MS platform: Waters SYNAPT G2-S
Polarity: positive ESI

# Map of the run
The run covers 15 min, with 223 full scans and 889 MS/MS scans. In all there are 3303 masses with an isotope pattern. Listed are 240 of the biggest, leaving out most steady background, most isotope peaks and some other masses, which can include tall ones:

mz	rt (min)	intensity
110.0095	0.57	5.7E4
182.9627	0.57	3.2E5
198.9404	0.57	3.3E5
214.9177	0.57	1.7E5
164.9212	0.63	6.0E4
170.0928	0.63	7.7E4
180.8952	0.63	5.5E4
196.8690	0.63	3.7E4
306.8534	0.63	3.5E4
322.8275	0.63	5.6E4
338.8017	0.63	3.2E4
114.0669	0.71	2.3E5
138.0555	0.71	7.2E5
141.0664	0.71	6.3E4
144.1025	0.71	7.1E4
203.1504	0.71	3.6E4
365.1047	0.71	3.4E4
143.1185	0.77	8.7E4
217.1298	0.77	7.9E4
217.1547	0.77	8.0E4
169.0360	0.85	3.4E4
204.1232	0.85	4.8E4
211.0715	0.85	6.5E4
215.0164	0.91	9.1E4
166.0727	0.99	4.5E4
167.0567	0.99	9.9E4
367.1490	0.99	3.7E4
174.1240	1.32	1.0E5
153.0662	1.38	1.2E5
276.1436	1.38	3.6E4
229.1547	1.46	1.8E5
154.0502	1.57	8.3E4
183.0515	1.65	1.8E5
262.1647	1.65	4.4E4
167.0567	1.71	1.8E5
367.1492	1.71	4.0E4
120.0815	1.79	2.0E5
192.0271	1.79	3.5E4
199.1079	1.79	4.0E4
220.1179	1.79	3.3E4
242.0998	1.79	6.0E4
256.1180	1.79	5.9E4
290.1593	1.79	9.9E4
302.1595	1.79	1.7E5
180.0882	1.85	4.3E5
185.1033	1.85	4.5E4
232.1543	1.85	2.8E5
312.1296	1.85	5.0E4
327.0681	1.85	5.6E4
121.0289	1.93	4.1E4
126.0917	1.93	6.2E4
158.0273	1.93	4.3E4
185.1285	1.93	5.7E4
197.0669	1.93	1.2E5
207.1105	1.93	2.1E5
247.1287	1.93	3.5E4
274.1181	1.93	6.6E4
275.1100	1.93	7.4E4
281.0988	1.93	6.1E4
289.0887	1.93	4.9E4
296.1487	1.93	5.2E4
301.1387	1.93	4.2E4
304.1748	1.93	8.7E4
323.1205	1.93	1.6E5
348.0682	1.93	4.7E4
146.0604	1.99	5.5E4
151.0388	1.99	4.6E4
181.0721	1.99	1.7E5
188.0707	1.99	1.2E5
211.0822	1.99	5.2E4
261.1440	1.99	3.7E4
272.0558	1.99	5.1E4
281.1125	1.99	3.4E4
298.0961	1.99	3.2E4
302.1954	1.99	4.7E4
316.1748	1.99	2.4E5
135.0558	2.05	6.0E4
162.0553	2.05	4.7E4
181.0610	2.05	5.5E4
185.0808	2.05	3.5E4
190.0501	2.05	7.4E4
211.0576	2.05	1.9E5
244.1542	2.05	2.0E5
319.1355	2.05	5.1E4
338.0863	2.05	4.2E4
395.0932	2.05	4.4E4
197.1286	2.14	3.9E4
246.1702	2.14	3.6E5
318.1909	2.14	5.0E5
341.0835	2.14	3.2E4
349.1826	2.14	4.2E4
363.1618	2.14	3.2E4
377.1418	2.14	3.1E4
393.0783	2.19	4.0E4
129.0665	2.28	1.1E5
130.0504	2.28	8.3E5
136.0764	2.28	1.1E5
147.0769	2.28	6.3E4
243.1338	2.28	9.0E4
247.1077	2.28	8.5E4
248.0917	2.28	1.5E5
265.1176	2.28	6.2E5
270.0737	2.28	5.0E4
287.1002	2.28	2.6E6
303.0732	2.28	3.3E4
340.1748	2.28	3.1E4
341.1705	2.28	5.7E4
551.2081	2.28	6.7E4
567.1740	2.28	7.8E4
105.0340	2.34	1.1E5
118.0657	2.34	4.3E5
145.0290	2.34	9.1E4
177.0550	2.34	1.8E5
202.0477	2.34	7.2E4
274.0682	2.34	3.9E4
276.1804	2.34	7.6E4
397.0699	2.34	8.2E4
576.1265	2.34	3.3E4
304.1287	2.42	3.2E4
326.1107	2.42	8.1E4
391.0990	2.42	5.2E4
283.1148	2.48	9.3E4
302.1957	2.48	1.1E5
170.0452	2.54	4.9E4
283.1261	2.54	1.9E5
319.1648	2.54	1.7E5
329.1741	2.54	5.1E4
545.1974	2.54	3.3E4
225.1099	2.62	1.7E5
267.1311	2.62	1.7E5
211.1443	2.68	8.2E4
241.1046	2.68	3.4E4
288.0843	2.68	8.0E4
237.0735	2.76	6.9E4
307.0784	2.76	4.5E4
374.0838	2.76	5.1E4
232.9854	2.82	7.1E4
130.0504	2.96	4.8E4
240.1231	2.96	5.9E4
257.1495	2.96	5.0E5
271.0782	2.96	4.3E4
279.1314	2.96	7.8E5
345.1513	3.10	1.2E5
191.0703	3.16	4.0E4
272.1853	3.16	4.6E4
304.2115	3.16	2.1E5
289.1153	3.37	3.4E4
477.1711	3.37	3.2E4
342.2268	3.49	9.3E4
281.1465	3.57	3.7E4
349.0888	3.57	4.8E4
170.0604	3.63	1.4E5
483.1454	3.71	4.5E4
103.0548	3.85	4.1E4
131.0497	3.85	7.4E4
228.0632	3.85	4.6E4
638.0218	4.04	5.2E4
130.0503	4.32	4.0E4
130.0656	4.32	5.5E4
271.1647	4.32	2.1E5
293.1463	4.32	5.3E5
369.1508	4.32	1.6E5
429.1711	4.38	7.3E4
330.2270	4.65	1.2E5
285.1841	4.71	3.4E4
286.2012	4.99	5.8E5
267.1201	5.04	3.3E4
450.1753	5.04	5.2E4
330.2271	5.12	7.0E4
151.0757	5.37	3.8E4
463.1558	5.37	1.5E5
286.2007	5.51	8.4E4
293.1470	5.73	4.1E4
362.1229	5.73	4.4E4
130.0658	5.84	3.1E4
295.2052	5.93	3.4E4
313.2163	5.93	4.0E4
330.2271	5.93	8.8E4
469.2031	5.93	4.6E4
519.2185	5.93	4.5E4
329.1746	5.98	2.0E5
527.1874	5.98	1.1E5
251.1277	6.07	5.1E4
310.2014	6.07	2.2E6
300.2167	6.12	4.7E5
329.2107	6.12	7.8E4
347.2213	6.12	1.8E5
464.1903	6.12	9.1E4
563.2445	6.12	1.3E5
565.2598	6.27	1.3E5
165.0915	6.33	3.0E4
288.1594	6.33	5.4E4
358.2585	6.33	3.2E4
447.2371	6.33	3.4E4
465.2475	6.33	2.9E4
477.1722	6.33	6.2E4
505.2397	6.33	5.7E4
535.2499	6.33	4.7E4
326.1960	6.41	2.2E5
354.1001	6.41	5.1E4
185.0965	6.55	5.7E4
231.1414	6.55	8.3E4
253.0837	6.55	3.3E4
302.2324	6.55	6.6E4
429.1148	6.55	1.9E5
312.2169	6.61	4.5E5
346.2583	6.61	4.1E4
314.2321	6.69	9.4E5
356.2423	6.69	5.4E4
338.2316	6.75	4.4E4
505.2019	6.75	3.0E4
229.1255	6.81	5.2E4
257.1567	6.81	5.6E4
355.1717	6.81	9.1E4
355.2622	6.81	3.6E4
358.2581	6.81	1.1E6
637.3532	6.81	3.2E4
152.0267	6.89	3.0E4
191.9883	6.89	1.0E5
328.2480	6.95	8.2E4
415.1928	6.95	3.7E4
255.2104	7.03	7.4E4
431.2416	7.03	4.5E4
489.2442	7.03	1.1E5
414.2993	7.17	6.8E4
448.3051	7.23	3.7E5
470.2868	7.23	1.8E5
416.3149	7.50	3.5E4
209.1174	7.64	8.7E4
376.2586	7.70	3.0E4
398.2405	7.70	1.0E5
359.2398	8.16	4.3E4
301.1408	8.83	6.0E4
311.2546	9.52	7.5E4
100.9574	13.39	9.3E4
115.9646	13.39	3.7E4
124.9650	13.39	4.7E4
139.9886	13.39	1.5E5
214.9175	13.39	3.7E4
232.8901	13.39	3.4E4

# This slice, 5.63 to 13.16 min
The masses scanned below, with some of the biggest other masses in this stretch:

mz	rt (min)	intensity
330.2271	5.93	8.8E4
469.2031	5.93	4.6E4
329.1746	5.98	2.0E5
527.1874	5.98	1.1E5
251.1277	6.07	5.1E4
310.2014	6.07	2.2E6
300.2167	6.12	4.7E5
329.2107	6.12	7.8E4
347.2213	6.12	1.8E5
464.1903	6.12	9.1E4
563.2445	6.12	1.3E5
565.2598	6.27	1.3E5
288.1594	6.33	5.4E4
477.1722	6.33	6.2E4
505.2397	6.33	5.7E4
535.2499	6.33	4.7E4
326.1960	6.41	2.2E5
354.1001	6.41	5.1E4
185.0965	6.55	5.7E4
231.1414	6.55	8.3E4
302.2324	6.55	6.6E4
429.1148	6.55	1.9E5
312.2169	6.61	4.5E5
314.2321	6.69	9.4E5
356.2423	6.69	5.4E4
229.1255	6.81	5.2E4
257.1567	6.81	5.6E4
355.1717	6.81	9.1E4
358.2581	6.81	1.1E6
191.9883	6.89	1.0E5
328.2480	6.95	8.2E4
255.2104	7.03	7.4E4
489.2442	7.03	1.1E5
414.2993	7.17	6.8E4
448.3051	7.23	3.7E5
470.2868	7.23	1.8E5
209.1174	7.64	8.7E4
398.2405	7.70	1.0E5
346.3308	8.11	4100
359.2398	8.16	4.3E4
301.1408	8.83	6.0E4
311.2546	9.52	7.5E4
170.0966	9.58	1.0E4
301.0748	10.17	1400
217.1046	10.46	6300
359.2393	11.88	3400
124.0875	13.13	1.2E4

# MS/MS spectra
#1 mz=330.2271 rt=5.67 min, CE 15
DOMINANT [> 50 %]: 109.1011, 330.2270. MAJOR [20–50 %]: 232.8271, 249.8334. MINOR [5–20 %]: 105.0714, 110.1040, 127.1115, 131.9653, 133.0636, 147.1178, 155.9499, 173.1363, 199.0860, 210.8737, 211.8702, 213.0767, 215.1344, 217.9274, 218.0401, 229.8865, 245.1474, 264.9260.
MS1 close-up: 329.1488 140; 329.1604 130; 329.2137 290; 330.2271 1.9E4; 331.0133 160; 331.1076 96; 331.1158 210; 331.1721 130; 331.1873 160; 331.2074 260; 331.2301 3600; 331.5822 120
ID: Tentative composition C17H32NO5+. A better scan would help confirm this.

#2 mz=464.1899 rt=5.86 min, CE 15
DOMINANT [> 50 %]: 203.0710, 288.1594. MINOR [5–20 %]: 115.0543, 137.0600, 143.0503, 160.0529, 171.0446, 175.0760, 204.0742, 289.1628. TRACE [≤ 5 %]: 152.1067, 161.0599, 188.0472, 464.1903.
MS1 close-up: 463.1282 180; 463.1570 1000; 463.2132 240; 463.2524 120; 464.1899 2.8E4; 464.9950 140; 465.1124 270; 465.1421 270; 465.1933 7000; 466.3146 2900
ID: C23H30NO9+; most likely C23H29NO9 as [M+H]+. No structure assigned. (p = 0.95). Likely class: Organooxygen compounds.
Peaks: 115.0543 C9H7+; 137.0600 C8H9O2+; 143.0503 C10H7O+; 161.0599 C10H9O2+; 171.0446 C11H7O2+; 175.0760 C11H11O2+; 203.0710 C12H11O3+; 288.1594 C17H22NO3+; 464.1903 precursor
Structure candidates for C23H29NO9 [M+H]+, most likely first: COc1cc(C=CC=CC(=O)N2CCCCC2)ccc1OC1OC(C(=O)O)C(O)C(O)C1O (in silico) 21%; COc1ccc(C=CC=CC(=O)N2CCCCC2)cc1OC1OC(C(=O)O)C(O)C(O)C1O (in silico) 3%; not listed 76%

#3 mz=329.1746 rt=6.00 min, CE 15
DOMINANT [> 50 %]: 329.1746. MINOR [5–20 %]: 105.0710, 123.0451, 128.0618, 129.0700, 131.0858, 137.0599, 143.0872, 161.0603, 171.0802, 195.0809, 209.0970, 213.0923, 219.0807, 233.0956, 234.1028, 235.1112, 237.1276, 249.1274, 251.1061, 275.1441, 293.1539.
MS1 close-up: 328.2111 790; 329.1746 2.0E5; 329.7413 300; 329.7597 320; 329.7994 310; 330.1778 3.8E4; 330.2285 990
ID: Ion formula C20H25O4+; adduct and structure open. (p = 0.99).
Peaks: 105.0710 C8H9+; 123.0451 C7H7O2+; 129.0700 C10H9+; 131.0858 C10H11+; 137.0599 C8H9O2+; 161.0603 C10H9O2+; 171.0802 C12H11O+; 195.0809 C14H11O+; 209.0970 C15H13O+; 213.0923 C14H13O2+; 233.0956 C17H13O+; 235.1112 C17H15O+; 237.1276 C17H17O+ (C3H8O3 lost); 249.1274 C18H17O+; 251.1061 C17H15O2+; 275.1441 C20H19O+ (3 H2O lost); 293.1539 C20H21O2+ (2 H2O lost); 329.1746 precursor

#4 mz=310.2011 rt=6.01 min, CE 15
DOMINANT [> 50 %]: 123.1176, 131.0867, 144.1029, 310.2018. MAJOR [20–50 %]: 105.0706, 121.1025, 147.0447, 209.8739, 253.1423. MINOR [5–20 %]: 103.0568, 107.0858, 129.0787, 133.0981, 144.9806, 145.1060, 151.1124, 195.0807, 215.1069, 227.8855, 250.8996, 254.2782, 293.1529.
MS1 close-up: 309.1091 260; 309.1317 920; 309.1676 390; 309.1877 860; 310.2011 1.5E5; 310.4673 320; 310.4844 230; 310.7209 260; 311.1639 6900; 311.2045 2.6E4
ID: Ion formula C17H28NO4+; adduct and structure open. (p = 0.99).
Peaks: 105.0706 C8H9+; 107.0858 C8H11+; 121.1025 C9H13+; 123.1176 C9H15+; 131.0867 C10H11+; 144.1029 C7H14NO2+; 147.0447 C9H7O2+; 151.1124 C10H15O+; 215.1069 C14H15O2+; 253.1423 C14H21O4+ (C3H7N lost); 310.2018 precursor

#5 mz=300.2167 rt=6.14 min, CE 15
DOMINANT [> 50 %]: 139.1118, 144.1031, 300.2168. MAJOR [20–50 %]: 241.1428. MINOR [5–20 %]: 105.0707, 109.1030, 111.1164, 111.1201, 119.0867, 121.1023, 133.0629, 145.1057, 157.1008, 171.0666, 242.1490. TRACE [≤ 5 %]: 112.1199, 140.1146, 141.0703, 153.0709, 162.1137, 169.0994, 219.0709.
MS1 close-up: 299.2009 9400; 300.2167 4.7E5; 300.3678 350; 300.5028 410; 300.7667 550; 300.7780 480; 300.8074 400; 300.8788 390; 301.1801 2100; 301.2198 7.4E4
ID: Ion formula C16H30NO4+; adduct and structure open. (p = 1.00). Likely class: Fatty Acyls.
Peaks: 105.0707 C8H9+; 111.1164 C8H15+; 119.0867 C9H11+; 121.1023 C9H13+; 139.1118 C9H15O+; 141.0703 C11H9+; 144.1031 C7H14NO2+; 153.0709 C12H9+; 157.1008 C12H13+; 162.1137 C7H16NO3+; 171.0666 C8H11O4+; 241.1428 C13H21O4+ (C3H9N lost); 300.2168 precursor

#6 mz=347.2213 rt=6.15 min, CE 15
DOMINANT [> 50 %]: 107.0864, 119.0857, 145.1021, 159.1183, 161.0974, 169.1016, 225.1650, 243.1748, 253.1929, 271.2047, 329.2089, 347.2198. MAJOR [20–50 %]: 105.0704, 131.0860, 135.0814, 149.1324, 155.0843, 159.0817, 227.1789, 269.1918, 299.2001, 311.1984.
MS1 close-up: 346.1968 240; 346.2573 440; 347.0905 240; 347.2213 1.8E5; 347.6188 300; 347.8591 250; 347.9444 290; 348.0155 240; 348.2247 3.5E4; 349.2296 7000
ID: Ion formula C21H31O4+; adduct and structure open. (p = 1.00).
Peaks: 105.0704 C8H9+; 107.0864 C8H11+; 119.0857 C9H11+; 131.0860 C10H11+; 135.0814 C9H11O+; 145.1021 C11H13+; 149.1324 C11H17+; 155.0843 C12H11+; 159.0817 C11H11O+; 159.1183 C12H15+; 161.0974 C11H13O+; 169.1016 C13H13+; 225.1650 C17H21+; 227.1789 C17H23+; 243.1748 C17H23O+; 269.1918 C19H25O+ (C2H6O3 lost); 271.2047 C19H27O+ (C2H4O3 lost); 299.2001 C20H27O2+ (CH4O2 lost); 311.1984 C21H27O2+ (2 H2O lost); 329.2089 C21H29O3+ (H2O lost); 347.2198 precursor

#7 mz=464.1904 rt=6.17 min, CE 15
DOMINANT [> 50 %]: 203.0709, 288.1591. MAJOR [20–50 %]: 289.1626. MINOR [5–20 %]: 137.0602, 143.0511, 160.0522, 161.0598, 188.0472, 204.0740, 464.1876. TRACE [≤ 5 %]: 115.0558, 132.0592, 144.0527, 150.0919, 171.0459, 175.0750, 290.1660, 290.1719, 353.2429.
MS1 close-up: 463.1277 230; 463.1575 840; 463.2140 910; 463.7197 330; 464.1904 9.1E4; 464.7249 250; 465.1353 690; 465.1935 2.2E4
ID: C23H30NO9+; most likely C23H29NO9 as [M+H]+. No structure assigned. (p = 0.95). Likely class: Organooxygen compounds.
Peaks: 137.0602 C8H9O2+; 161.0598 C10H9O2+; 175.0750 C11H11O2+; 203.0709 C12H11O3+; 288.1591 C17H22NO3+; 464.1876 precursor
Structure candidates for C23H29NO9 [M+H]+, most likely first: COc1cc(C=CC=CC(=O)N2CCCCC2)ccc1OC1OC(C(=O)O)C(O)C(O)C1O (in silico) 21%; COc1ccc(C=CC=CC(=O)N2CCCCC2)cc1OC1OC(C(=O)O)C(O)C(O)C1O (in silico) 3%; not listed 76%

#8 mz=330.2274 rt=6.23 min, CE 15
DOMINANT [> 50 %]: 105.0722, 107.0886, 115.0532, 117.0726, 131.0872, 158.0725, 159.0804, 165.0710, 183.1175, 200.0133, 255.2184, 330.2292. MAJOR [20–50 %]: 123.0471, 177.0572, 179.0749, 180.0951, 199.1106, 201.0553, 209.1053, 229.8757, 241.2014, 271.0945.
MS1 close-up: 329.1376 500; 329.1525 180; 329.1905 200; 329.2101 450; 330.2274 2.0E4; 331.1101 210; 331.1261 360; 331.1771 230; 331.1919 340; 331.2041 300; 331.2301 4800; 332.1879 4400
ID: Tentative composition C17H32NO5+. A better scan would help confirm this. Some main peaks are unassigned, so the spectrum may be mixed.

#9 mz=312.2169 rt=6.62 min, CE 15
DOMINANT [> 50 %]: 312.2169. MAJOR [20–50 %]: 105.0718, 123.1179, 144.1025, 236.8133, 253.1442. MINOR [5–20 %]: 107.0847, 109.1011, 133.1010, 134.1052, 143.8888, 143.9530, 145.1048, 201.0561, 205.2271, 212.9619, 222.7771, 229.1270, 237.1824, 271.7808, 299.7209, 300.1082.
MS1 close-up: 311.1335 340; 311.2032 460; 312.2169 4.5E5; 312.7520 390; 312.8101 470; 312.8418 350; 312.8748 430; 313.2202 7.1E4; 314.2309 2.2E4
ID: Tentative composition C17H30NO4+.

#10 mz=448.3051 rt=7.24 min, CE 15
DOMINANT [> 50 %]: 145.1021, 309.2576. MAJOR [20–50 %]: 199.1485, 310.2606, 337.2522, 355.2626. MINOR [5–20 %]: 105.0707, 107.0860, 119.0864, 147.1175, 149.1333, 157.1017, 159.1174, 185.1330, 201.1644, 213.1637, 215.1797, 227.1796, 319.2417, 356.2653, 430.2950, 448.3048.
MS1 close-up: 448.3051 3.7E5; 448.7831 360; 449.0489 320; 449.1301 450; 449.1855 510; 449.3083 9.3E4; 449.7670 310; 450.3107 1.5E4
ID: Ion formula C26H42NO5+; adduct and structure open. (p = 1.00). Likely class: Steroids and steroid derivatives.
Peaks: 105.0707 C8H9+; 107.0860 C8H11+; 119.0864 C9H11+; 145.1021 C11H13+; 147.1175 C11H15+; 149.1333 C11H17+; 157.1017 C12H13+; 159.1174 C12H15+; 185.1330 C14H17+; 199.1485 C15H19+; 201.1644 C15H21+; 213.1637 C16H21+; 215.1797 C16H23+; 227.1796 C17H23+; 309.2576 C23H33+; 319.2417 C24H31+; 337.2522 C24H33O+; 355.2626 C24H35O2+ (C2H7NO3 lost); 430.2950 C26H40NO4+ (H2O lost); 448.3048 precursor

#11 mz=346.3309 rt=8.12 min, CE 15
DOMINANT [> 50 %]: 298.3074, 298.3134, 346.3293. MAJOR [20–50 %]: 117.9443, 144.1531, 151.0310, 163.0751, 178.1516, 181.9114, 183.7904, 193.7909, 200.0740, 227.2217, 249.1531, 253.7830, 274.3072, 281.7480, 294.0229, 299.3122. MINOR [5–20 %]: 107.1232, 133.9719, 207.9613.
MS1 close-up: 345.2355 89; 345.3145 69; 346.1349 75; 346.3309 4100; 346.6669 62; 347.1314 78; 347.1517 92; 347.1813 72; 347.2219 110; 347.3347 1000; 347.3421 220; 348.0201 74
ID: Tentative composition C20H44NO3+. Some main peaks are unassigned, so the spectrum may be mixed.

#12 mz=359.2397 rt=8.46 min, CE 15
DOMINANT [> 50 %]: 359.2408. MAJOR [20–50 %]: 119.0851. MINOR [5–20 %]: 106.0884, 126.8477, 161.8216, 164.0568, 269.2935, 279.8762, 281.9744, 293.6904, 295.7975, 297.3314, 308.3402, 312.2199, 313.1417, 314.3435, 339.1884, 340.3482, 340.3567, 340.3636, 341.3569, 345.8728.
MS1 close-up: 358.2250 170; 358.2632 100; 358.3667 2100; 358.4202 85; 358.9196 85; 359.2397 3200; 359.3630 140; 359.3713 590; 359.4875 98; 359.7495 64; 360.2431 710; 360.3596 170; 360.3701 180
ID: Tentative composition C15H31N6O4+. This spectrum alone may not be enough to confirm it.

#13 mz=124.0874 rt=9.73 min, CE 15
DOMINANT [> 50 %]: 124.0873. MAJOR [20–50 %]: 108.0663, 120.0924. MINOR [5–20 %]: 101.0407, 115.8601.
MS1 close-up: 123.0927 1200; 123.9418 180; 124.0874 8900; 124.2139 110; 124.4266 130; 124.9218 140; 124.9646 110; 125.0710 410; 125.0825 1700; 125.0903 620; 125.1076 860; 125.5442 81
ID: Ion formula C6H10N3+; adduct and structure open. A better scan would help confirm this.

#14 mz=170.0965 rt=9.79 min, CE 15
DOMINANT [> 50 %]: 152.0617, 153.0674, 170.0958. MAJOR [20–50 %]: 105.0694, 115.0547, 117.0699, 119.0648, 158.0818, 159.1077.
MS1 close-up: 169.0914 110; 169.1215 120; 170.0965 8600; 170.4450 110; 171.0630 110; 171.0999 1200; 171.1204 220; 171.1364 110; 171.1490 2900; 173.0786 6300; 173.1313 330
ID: Low-mass fragments fit 117.0699 C9H9+, 115.0547 C9H7+. Formula: undetermined. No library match.

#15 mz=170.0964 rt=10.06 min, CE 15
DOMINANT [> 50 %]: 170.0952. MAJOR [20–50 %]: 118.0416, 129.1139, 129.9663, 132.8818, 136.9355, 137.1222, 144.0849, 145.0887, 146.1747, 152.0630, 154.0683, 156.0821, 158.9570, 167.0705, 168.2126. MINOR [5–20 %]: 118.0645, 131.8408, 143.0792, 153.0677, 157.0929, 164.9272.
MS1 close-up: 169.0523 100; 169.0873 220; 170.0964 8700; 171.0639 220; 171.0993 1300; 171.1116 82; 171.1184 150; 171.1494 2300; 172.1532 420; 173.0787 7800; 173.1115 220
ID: Tentative composition C12H12N+. Some main peaks are unassigned, so the spectrum may be mixed.

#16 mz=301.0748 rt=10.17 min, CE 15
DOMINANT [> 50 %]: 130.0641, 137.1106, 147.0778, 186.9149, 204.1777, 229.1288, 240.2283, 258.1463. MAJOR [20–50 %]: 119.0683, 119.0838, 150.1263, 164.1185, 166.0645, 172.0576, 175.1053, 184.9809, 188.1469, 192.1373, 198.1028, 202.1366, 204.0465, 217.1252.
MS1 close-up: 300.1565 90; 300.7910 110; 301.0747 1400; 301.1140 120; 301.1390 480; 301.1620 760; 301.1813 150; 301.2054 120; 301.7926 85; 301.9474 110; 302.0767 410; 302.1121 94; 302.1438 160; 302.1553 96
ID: Ion formula C18H15NaOP+; adduct and structure open. This ion alone may not settle the call. Some main peaks are unassigned, so the spectrum may be mixed. The spectrum may be mixed.

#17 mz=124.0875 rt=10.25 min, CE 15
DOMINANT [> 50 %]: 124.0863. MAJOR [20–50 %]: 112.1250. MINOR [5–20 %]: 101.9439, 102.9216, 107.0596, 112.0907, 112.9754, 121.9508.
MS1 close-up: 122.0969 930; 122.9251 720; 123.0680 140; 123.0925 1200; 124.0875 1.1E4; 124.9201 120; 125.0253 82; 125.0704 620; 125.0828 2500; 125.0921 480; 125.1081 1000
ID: Ion formula C6H10N3+; adduct and structure open. A better scan would help confirm this.

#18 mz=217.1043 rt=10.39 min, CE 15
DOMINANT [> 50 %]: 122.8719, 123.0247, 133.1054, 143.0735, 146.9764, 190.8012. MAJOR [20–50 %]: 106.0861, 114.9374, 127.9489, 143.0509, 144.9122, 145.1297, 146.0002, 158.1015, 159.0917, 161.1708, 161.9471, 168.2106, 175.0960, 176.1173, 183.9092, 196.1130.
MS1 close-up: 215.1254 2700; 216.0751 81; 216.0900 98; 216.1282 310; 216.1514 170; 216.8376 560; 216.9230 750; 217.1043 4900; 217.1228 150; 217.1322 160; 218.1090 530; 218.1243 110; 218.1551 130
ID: Low-mass fragments fit 106.0861 C4H12NO2+. Formula: undetermined. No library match.

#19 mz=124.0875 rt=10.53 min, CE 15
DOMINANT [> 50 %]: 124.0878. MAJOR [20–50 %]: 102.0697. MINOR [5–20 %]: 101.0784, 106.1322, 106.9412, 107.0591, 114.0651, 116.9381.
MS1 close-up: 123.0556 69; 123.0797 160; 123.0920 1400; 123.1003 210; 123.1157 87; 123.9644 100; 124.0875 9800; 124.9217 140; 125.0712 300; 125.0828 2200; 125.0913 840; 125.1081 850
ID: Ion formula C6H10N3+; adduct and structure open. A better scan would help confirm this.

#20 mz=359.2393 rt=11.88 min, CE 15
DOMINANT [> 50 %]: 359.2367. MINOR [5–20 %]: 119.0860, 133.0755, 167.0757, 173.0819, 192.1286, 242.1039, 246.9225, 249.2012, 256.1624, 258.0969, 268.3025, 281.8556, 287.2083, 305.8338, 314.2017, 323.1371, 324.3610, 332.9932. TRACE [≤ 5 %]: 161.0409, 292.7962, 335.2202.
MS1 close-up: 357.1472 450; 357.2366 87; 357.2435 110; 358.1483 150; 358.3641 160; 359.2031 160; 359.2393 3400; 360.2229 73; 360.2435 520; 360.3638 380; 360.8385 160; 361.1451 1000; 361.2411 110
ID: Low-mass fragments fit 119.0860 C9H11+. Formula: undetermined. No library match.

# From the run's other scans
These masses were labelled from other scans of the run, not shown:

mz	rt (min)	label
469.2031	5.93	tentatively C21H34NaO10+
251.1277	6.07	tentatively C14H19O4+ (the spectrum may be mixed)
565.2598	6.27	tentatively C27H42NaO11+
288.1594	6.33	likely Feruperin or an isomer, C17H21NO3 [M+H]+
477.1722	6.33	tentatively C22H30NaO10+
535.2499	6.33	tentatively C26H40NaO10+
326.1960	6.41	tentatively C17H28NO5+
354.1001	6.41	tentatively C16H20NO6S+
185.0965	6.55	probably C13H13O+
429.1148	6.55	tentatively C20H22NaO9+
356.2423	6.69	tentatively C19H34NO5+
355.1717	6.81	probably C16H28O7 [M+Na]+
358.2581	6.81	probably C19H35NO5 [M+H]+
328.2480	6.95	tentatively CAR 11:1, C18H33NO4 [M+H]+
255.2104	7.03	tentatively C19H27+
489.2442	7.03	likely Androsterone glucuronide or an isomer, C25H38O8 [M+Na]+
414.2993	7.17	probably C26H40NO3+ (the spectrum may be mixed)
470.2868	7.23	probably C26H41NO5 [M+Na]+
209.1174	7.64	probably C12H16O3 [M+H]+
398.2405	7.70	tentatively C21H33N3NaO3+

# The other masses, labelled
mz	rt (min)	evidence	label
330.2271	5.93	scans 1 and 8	tentatively C17H32NO5+
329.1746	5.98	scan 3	C20H25O4+
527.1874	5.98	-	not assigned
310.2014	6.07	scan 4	C17H28NO4+
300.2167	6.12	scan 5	C16H30NO4+
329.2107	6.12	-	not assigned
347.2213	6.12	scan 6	C21H31O4+
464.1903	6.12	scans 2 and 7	probably C23H29NO9 [M+H]+
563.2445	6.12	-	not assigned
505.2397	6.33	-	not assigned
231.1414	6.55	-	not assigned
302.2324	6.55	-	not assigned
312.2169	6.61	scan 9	tentatively C17H30NO4+
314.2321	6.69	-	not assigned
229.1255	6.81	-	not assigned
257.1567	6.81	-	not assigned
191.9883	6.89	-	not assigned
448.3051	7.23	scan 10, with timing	probably [M+H]+ of the molecule that gives 470.2868 (C26H41NO5)
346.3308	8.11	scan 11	tentatively C20H44NO3+ (the spectrum may be mixed)
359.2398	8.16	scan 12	tentatively C15H31N6O4+
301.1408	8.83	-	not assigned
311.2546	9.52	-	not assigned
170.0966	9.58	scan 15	tentatively C12H12N+ (the spectrum may be mixed)
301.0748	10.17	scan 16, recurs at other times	probably C18H15NaOP+ (the spectrum may be mixed) (perhaps background, or a peak's tail)
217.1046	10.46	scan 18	not assigned
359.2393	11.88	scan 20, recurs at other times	not assigned (perhaps background, or a peak's tail)
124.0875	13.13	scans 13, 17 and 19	probably C6H10N3+

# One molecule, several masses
- At 7.23 min, 2 masses probably come from one molecule, C26H41NO5: 470.2868 [M+Na]+ and 448.3051 [M+H]+.